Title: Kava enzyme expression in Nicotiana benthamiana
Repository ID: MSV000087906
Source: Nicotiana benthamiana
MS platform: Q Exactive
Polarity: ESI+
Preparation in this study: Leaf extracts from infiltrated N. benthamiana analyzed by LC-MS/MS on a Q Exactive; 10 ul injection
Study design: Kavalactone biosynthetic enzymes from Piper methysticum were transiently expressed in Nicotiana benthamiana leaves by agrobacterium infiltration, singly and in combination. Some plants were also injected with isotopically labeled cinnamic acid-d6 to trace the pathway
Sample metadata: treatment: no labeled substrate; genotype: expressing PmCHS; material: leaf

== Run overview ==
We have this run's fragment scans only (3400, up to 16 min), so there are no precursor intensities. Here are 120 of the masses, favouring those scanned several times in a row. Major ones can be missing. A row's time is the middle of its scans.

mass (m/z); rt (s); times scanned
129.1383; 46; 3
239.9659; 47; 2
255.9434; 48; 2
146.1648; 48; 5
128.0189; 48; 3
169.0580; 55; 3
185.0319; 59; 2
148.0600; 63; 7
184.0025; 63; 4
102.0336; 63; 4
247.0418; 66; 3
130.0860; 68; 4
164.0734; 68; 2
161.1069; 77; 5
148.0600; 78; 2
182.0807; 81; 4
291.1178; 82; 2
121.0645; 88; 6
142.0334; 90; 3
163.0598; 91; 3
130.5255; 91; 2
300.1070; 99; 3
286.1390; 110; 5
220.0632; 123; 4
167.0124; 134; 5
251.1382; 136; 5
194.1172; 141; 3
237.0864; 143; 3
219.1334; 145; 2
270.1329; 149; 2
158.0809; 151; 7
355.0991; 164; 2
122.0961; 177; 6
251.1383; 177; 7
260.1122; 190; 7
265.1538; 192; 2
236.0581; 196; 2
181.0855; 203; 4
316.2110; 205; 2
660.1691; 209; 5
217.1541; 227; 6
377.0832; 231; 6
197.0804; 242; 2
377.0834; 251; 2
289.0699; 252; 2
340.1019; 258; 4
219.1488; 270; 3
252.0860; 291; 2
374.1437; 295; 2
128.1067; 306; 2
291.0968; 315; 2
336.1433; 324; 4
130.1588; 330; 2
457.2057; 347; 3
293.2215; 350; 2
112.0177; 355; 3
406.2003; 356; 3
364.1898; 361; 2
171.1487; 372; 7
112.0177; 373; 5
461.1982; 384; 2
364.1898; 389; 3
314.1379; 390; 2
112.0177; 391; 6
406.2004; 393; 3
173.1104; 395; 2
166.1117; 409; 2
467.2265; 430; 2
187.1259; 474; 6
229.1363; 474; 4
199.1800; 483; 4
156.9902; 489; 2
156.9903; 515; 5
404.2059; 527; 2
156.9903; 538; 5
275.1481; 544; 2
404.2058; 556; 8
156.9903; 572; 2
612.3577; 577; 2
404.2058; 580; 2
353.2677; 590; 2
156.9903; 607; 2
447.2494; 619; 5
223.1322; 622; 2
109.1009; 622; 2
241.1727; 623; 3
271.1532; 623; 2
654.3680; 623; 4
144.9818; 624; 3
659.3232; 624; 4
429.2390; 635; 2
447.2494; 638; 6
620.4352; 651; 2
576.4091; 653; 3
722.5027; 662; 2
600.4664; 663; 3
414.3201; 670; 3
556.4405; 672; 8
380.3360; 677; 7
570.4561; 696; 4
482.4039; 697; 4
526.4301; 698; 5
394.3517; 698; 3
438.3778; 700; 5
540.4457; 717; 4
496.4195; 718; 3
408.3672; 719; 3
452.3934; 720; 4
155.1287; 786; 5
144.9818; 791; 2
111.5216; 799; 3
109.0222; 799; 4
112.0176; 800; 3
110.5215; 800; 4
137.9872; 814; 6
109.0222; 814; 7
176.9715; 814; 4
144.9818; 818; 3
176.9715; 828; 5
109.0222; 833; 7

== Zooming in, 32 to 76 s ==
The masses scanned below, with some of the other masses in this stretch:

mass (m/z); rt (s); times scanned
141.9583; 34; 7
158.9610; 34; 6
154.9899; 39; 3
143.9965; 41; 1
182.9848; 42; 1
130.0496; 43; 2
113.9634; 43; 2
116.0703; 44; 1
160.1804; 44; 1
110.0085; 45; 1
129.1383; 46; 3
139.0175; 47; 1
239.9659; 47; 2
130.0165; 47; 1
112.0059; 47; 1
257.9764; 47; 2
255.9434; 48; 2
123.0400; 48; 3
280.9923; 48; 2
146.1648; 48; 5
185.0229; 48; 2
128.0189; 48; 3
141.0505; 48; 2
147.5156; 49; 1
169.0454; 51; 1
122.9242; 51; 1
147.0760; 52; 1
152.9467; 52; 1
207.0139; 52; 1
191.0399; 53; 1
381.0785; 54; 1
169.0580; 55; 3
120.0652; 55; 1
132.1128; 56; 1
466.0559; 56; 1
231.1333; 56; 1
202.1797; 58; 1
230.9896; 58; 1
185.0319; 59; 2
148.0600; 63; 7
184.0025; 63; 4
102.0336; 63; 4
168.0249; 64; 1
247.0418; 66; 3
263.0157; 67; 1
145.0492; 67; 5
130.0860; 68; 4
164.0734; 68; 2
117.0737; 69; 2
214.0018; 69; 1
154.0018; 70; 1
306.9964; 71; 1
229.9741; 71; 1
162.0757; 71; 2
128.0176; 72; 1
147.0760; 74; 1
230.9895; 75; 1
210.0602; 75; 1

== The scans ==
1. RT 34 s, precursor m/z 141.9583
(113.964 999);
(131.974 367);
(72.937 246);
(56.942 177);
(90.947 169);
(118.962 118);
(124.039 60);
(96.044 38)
Reads as inorganic or metal-containing ion. Confidence 0.80.

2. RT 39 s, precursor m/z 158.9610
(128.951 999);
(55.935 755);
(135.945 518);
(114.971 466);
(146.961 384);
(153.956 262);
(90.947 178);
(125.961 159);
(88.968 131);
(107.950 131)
Reads as inorganic or metal-containing ion. Confidence 0.80.

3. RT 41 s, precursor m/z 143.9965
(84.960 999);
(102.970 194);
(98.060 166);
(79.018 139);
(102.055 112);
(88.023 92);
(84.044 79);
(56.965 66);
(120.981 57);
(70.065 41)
Likely calcium adduct ion: CaC3H6NO3+. Confidence 0.58.

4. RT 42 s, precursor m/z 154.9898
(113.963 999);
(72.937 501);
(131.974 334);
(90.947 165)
Reads as inorganic or metal-containing ion. Confidence 0.80.

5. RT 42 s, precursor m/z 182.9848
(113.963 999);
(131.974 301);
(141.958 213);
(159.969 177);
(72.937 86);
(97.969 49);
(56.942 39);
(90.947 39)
Reads as inorganic or metal-containing ion. Confidence 0.80.

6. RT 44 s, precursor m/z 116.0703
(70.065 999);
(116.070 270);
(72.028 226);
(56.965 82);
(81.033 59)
[M+H]+ of C5H9NO2, probably Proline, O=C(O)C1CCCN1. Confidence 0.89. Likely class: Carboxylic acids and derivatives.
Chance of each structure for C5H9NO2 [M+H]+: 0.89 Proline, O=C(O)C1CCCN1; 0.11 not listed
Annotated peaks: 70.065 C4H8N+ pyrrolinium (proline/pyrrolidine immonium); 81.033 C5H5O+; 116.070 C5H10NO2+ precursor

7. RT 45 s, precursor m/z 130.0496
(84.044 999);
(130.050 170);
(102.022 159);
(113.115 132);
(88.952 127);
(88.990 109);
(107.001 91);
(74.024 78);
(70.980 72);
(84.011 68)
Likely formula C5H7NO3 ([M+H]+, ion C5H8NO3+). Confidence 0.73. Likely class: Carboxylic acids and derivatives.
Chance of each structure: 0.46 Pyroglutamic acid, O=C1CCC(C(=O)O)N1 as [M+H]+; 0.10 glutamic acid, NC(CCC(=O)O)C(=O)O as [M+H-H2O]+; 0.06 4-hydroxy-2,3-dihydro-1H-pyrrole-2-carboxylic acid, O=C(O)C1CC(O)=CN1 as [M+H]+; 0.38 not listed
Annotated peaks: 74.024 C2H4NO2+; 84.044 C4H6NO+; 130.050 C5H8NO3+ precursor

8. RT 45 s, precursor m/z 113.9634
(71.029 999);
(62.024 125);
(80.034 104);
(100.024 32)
Likely iron adduct ion: FeC2H4NO+. This scan alone may not settle the call. Confidence 0.95.

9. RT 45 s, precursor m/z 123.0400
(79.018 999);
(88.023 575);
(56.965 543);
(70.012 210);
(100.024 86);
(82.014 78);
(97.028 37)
Likely magnesium adduct ion: MgC4H7N2O+. Confidence 0.75.

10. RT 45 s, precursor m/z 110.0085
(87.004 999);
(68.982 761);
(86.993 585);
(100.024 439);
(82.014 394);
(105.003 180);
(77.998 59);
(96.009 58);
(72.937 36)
Likely magnesium adduct ion: MgC3H4NO2+. Confidence 0.96.

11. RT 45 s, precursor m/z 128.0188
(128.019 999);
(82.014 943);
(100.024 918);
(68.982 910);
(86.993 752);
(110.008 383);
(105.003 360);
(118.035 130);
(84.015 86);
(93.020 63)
Likely magnesium adduct ion: MgC3H6NO3+. Confidence 0.69.

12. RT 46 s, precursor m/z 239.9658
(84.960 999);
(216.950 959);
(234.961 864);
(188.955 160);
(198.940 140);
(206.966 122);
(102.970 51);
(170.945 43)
Reads as inorganic or metal-containing ion. Confidence 0.80.

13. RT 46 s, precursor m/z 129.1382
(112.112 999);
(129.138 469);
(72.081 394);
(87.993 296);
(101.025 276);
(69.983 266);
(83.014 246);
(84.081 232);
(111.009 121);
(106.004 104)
Likely formula C7H16N2 ([M+H]+, ion C7H17N2+). Confidence 0.86. Likely class: Organonitrogen compounds.
Chance of each structure for C7H16N2 [M+H]+: 0.19 3-pyrrolidin-1-ylpropan-1-amine, NCCCN1CCCC1; 0.03 1,5-diazonane, C1CCNCCCNC1; 0.78 not listed
Annotated peaks: 72.081 C4H10N+; 84.081 C5H10N+; 112.112 C7H14N+; 129.138 C7H17N2+ precursor

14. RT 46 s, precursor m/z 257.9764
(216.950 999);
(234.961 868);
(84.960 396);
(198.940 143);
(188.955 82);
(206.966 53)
Reads as inorganic or metal-containing ion. Confidence 0.80.

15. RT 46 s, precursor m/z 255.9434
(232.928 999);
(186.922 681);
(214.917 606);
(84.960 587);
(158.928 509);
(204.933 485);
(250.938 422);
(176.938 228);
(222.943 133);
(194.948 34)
Reads as inorganic or metal-containing ion. Confidence 0.80.

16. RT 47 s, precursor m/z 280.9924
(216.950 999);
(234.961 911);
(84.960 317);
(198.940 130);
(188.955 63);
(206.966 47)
Reads as inorganic or metal-containing ion. Confidence 0.80.

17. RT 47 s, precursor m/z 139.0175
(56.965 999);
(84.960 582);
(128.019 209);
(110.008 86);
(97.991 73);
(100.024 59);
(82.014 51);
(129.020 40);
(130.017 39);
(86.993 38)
Reads as inorganic or metal-containing ion. Confidence 0.80.

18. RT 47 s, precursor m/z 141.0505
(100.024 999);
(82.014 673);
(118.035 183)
Likely magnesium adduct ion: MgC4H9N2O2+. Confidence 0.66.

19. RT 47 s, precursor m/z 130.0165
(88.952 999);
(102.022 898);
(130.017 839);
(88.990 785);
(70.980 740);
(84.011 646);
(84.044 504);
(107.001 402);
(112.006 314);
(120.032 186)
Neutral losses: H2O to 112.006, CO to 102.022, CH2O2 to 84.011.

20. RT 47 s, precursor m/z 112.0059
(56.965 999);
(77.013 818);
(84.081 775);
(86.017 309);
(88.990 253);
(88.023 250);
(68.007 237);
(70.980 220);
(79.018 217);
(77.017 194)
Unknown.

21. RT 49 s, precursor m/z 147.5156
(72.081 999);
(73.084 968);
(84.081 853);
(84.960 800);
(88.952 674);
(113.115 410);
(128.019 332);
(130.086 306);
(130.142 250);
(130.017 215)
Unknown.

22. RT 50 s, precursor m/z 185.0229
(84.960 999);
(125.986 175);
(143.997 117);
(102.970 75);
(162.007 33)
Likely calcium adduct ion: CaC5H9N2O3+. Confidence 0.93.

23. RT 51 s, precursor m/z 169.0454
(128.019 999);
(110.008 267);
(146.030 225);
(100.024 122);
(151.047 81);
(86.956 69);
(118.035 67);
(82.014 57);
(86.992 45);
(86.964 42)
Likely magnesium adduct ion: MgC5H9N2O3+. Confidence 0.85.

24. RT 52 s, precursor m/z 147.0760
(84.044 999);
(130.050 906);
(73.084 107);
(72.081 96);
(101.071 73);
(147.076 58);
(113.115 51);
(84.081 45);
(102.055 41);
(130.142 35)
[M+H]+ of Glutamine (C5H10N2O3); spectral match. NC(=O)CCC(N)C(=O)O. (Carboxylic acids and derivatives).
Annotated peaks: 84.044 C4H6NO+; 101.071 C4H9N2O+; 102.055 C4H8NO2+; 130.050 C5H8NO3+; 147.076 C5H11N2O3+ precursor

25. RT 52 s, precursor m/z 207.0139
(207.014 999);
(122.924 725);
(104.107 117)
Composition C5H9KN2NaO3+; not identified further. Another ion of the same compound would help confirm this.

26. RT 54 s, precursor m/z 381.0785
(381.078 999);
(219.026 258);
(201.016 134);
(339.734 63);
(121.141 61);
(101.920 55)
Best ion formula, uncertain: C15H18NaO10+. Confidence 0.88.
Annotated peaks: 201.016 C9H6NaO4+; 219.026 C9H8NaO5+; 381.078 C15H18NaO10+ precursor

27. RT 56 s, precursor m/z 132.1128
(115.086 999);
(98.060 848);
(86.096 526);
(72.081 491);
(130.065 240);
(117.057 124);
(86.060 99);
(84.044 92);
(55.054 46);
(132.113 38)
Tentatively N-carbamoylputrescine, NCCCCNC(N)=O (C5H13N3O, [M+H]+).

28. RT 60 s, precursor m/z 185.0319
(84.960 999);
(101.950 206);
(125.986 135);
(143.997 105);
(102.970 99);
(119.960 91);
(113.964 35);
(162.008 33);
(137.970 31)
Reads as inorganic or metal-containing ion. Confidence 0.80.

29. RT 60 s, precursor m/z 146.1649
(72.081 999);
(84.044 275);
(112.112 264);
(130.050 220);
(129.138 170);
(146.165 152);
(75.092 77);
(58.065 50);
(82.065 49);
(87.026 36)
[M+H]+ of C7H19N3, probably spermidine, NCCCCNCCCN. Confidence 0.89. Likely class: Organonitrogen compounds.
Chance of each structure for C7H19N3 [M+H]+: 0.89 spermidine, NCCCCNCCCN; 0.11 not listed
Annotated peaks: 58.065 C3H8N+; 72.081 C4H10N+ from *CCCCN; 75.092 C3H11N2+; 129.138 C7H17N2+; 146.165 C7H20N3+ precursor

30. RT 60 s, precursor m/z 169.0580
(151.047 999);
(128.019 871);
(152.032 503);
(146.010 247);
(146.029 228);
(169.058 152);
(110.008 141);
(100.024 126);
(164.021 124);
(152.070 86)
Appears at about the same time as scan 24, and the two masses fit one molecule, C5H10N2O3, as [M+H]+ there and [M+Na]+ here. [M+Na]+ of C5H10N2O3, probably Glutamine, NC(=O)CCC(N)C(=O)O. Confidence 0.88. Likely class: Carboxylic acids and derivatives.
Chance of each structure for C5H10N2O3 [M+Na]+: 0.88 Glutamine, NC(=O)CCC(N)C(=O)O; 0.12 not listed
Annotated peaks: 151.047 C5H8N2NaO2+; 152.032 C5H7NNaO3+; 169.058 C5H10N2NaO3+ precursor

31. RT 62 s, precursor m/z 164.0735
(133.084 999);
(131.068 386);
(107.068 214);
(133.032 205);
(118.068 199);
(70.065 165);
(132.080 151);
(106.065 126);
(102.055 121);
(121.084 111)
Composition C6H14NO2S+; not identified further.

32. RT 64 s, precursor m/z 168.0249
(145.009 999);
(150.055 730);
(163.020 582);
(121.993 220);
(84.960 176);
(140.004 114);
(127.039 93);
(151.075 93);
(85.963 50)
Likely magnesium adduct ion: MgC4H6N3O3+. Confidence 0.63.

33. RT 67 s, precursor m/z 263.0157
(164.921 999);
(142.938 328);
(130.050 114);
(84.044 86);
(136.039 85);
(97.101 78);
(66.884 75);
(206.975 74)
Best ion formula, uncertain: C7H12KO8+. Another ion of the same compound would help confirm this. Much of the strong signal is not assigned to this ion.

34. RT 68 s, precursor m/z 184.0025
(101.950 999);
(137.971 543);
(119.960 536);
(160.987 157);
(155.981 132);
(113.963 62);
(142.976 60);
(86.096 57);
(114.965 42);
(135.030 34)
Reads as inorganic or metal-containing ion. Confidence 0.80.

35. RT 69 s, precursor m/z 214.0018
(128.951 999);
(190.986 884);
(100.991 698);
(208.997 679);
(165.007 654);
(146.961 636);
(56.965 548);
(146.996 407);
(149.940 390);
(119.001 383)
Reads as inorganic or metal-containing ion. Confidence 0.80.

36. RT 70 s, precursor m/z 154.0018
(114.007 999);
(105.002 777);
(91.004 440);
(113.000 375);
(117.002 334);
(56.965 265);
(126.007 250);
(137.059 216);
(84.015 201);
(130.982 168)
Neutral losses: CO to 126.007.

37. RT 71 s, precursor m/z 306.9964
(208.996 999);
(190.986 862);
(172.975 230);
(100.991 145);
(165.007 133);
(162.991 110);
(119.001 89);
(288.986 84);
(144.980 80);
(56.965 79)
Likely calcium adduct ion: CaC8H11O10+. Confidence 0.92.

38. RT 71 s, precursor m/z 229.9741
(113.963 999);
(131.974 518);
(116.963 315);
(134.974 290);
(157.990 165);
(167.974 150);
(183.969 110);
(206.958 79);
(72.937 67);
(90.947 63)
Reads as inorganic or metal-containing ion. Confidence 0.80.

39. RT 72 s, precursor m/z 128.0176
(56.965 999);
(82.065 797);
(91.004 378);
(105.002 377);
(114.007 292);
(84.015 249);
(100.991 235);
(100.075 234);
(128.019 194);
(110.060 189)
Unknown.

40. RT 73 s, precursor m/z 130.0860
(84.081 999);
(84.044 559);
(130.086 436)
Tentatively Pipecolic acid, O=C(O)C1CCCCN1 (C6H11NO2, [M+H]+). Confidence 0.70. Likely class: Carboxylic acids and derivatives.
Chance of each structure for C6H11NO2 [M+H]+: 0.70 Pipecolic acid, O=C(O)C1CCCCN1; 0.30 not listed
Annotated peaks: 84.044 C4H6NO+; 84.081 C5H10N+; 130.086 C6H12NO2+ precursor

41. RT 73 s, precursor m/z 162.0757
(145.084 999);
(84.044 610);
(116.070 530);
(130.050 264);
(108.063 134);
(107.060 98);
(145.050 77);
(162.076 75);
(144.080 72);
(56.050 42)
Likely formula C6H11NO4 ([M+H]+, ion C6H12NO4+). Confidence 0.96. Likely class: Carboxylic acids and derivatives.
Chance of each structure for C6H11NO4 [M+H]+: 0.38 Glutamic acid gamma methyl ester, COC(=O)CCC(N)C(=O)O; 0.03 N-acetyl-threonine, CC(=O)NC(C(=O)O)C(C)O; 0.03 Aminoadipate, NC(CCCC(=O)O)C(=O)O; 0.56 not listed
Annotated peaks: 56.050 C3H6N+; 84.044 C4H6NO+; 116.070 C5H10NO2+; 130.050 C5H8NO3+; 145.050 C6H9O4+; 162.076 C6H12NO4+ precursor

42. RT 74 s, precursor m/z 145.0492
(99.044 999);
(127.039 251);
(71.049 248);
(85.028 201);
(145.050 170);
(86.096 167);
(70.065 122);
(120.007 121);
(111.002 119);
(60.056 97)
Neutral losses: H2O to 127.039, CH2O2 to 99.044, C2H4O2 to 85.028, C2H2O3 to 71.049. Small ions: 127.039 C6H7O3+, 99.044 C5H7O2+, 85.028 C4H5O2+, 71.049 C4H7O+.

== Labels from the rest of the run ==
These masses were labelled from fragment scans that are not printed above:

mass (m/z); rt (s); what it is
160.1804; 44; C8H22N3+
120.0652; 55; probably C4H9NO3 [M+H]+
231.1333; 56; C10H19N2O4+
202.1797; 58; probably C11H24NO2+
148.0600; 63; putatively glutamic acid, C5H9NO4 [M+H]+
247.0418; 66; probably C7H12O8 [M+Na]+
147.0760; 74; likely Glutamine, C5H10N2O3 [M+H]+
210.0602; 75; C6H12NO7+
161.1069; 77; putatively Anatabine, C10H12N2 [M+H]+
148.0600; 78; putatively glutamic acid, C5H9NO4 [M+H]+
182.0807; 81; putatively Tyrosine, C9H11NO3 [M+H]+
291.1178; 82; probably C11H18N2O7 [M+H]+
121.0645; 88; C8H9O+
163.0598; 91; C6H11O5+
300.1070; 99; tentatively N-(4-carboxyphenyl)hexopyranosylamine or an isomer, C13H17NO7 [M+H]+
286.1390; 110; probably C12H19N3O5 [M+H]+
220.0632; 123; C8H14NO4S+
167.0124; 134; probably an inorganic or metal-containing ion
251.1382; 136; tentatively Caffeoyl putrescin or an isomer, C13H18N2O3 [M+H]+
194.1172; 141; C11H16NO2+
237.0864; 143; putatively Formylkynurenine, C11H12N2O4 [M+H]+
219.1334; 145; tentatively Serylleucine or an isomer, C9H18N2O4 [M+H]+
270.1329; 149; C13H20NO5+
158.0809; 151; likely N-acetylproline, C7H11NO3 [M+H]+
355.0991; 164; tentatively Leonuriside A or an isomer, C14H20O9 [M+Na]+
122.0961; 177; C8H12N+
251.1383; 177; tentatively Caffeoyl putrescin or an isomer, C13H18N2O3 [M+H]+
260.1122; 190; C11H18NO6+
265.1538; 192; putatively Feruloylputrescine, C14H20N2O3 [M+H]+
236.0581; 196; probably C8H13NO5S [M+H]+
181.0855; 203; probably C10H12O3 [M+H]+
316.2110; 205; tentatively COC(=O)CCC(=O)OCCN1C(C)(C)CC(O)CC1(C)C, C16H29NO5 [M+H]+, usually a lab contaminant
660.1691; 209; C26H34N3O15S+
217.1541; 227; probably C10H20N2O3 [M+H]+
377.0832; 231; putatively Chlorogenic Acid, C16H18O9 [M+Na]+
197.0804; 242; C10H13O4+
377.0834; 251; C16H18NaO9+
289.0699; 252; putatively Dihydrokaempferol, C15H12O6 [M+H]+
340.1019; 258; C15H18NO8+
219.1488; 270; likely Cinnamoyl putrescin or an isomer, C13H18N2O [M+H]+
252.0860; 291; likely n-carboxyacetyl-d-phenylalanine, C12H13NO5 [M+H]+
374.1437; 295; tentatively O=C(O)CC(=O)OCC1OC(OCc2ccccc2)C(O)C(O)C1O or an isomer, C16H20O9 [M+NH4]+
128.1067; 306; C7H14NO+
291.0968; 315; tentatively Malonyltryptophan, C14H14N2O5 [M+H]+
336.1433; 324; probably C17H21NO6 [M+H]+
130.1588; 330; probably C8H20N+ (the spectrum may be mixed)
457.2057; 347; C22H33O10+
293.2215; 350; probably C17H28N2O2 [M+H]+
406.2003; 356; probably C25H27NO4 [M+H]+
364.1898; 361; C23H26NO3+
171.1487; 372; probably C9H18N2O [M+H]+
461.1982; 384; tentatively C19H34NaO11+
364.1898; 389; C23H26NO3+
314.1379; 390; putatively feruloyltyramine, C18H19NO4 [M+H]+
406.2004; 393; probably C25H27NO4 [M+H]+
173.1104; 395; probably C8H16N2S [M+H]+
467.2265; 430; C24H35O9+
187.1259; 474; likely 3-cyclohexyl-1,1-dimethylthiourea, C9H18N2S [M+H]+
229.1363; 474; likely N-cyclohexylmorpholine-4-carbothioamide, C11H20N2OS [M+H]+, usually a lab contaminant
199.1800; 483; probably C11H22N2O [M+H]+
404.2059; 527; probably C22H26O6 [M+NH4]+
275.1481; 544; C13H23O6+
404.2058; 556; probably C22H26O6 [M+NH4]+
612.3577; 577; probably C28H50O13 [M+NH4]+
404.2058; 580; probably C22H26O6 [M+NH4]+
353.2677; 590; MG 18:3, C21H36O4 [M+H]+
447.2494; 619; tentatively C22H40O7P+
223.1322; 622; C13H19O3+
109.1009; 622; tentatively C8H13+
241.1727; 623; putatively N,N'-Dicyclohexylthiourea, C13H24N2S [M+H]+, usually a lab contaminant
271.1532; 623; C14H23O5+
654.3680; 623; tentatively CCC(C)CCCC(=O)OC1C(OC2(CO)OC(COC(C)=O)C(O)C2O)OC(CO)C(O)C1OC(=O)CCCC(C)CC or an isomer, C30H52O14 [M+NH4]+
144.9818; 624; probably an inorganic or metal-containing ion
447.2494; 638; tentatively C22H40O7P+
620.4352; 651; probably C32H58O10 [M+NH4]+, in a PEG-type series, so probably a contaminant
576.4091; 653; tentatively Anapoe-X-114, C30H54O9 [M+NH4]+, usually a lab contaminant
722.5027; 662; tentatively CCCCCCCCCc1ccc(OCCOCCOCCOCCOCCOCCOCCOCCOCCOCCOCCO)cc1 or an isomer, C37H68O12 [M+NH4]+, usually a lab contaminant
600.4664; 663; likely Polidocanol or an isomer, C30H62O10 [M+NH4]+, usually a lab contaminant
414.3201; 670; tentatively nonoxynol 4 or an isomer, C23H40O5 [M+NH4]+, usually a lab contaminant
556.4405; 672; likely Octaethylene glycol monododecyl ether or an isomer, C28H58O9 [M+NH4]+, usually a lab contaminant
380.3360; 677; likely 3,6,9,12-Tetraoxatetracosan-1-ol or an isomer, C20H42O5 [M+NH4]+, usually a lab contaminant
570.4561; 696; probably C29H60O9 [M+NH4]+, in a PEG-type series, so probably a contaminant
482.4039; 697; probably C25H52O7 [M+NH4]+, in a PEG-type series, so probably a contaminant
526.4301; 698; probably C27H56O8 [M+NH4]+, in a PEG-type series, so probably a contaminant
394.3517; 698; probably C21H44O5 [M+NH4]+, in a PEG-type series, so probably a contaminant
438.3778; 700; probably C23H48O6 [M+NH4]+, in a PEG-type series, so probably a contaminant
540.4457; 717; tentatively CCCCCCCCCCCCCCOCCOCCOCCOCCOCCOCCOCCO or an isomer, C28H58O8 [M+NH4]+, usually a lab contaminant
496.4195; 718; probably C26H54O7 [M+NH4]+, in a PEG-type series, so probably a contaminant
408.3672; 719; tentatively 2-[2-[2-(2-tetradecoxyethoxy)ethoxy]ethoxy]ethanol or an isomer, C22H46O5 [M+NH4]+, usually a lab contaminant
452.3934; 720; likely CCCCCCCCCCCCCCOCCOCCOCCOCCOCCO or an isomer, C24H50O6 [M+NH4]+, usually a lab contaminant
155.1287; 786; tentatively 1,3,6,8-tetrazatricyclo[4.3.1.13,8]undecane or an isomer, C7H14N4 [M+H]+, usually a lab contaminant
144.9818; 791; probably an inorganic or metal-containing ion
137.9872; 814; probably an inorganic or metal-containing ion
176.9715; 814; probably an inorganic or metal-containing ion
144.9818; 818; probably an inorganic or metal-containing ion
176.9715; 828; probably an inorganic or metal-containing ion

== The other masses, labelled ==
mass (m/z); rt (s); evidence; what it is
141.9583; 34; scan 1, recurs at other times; probably an inorganic or metal-containing ion (perhaps background, or a peak's tail)
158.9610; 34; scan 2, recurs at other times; probably an inorganic or metal-containing ion (perhaps background, or a peak's tail)
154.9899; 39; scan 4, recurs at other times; probably an inorganic or metal-containing ion (perhaps background, or a peak's tail)
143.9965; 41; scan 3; probably a calcium adduct ion
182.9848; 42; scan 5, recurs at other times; probably an inorganic or metal-containing ion (perhaps background, or a peak's tail)
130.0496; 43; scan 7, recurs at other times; probably C5H7NO3 [M+H]+ (perhaps background, or a peak's tail)
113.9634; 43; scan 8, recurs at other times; probably an iron adduct ion (perhaps background, or a peak's tail)
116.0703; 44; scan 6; likely Proline, C5H9NO2 [M+H]+
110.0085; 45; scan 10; probably a magnesium adduct ion
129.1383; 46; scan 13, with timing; probably [M+H-NH3]+ of the molecule that gives 146.1648 (likely spermidine)
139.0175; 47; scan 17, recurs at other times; probably an inorganic or metal-containing ion (perhaps background, or a peak's tail)
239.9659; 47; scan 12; probably an inorganic or metal-containing ion
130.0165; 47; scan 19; unknown
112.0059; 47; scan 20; unknown
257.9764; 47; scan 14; probably an inorganic or metal-containing ion
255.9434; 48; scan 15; probably an inorganic or metal-containing ion
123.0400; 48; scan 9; probably a magnesium adduct ion
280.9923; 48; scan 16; probably an inorganic or metal-containing ion
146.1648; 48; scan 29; likely spermidine, C7H19N3 [M+H]+
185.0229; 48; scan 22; probably a calcium adduct ion
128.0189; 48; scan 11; probably a magnesium adduct ion
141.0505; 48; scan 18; probably a magnesium adduct ion
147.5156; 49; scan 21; unknown
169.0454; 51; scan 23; probably a magnesium adduct ion
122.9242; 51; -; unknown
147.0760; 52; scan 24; putatively Glutamine, C5H10N2O3 [M+H]+
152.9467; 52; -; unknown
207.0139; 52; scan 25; probably C5H9KN2NaO3+
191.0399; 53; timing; probably [M+2Na-H]+ of the molecule that gives 147.0760 (putatively Glutamine)
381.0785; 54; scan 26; tentatively C15H18NaO10+
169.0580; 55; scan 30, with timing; probably [M+Na]+ of the molecule that gives 147.0760 (putatively Glutamine)
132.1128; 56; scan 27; tentatively N-carbamoylputrescine, C5H13N3O [M+H]+
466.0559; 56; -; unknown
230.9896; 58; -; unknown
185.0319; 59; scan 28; probably an inorganic or metal-containing ion
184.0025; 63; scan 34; probably an inorganic or metal-containing ion
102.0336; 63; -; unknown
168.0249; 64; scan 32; probably a magnesium adduct ion
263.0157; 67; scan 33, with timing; probably [M+K]+ of the molecule that gives 247.0418 (C7H12O8)
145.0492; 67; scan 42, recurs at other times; unknown (perhaps background, or a peak's tail)
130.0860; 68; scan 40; tentatively Pipecolic acid, C6H11NO2 [M+H]+
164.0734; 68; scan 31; probably C6H14NO2S+
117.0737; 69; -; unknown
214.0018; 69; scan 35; probably an inorganic or metal-containing ion
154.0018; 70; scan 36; unknown
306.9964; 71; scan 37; probably a calcium adduct ion
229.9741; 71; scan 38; probably an inorganic or metal-containing ion
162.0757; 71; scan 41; probably C6H11NO4 [M+H]+
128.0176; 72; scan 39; unknown
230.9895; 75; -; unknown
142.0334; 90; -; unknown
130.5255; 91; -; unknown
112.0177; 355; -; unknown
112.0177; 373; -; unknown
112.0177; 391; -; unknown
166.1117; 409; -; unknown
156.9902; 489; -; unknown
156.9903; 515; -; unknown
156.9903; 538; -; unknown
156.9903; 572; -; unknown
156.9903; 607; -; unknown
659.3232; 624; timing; probably [M+Na]+ of the molecule that gives 654.3680 (C30H52O14)
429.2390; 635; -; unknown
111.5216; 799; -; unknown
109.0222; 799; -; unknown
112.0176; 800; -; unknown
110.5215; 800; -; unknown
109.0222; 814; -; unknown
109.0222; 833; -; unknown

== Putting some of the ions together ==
- At 48 s, 2 masses probably come from one molecule, likely spermidine (C7H19N3): 146.1648 [M+H]+ and 129.1383 [M+H-NH3]+.
- At 52 s, 3 masses probably come from one molecule, putatively Glutamine (C5H10N2O3): 147.0760 [M+H]+, 169.0580 [M+Na]+ and 191.0399 [M+2Na-H]+.
- At 66 s, 2 masses probably come from one molecule, C7H12O8: 247.0418 [M+Na]+ and 263.0157 [M+K]+.
- At 623 s, 2 masses probably come from one molecule, tentatively CCC(C)CCCC(=O)OC1C(OC2(CO)OC(COC(C)=O)C(O)C2O)OC(CO)C(O)C1OC(=O)CCCC(C)CC or an isomer (C30H52O14): 654.3680 [M+NH4]+ and 659.3232 [M+Na]+.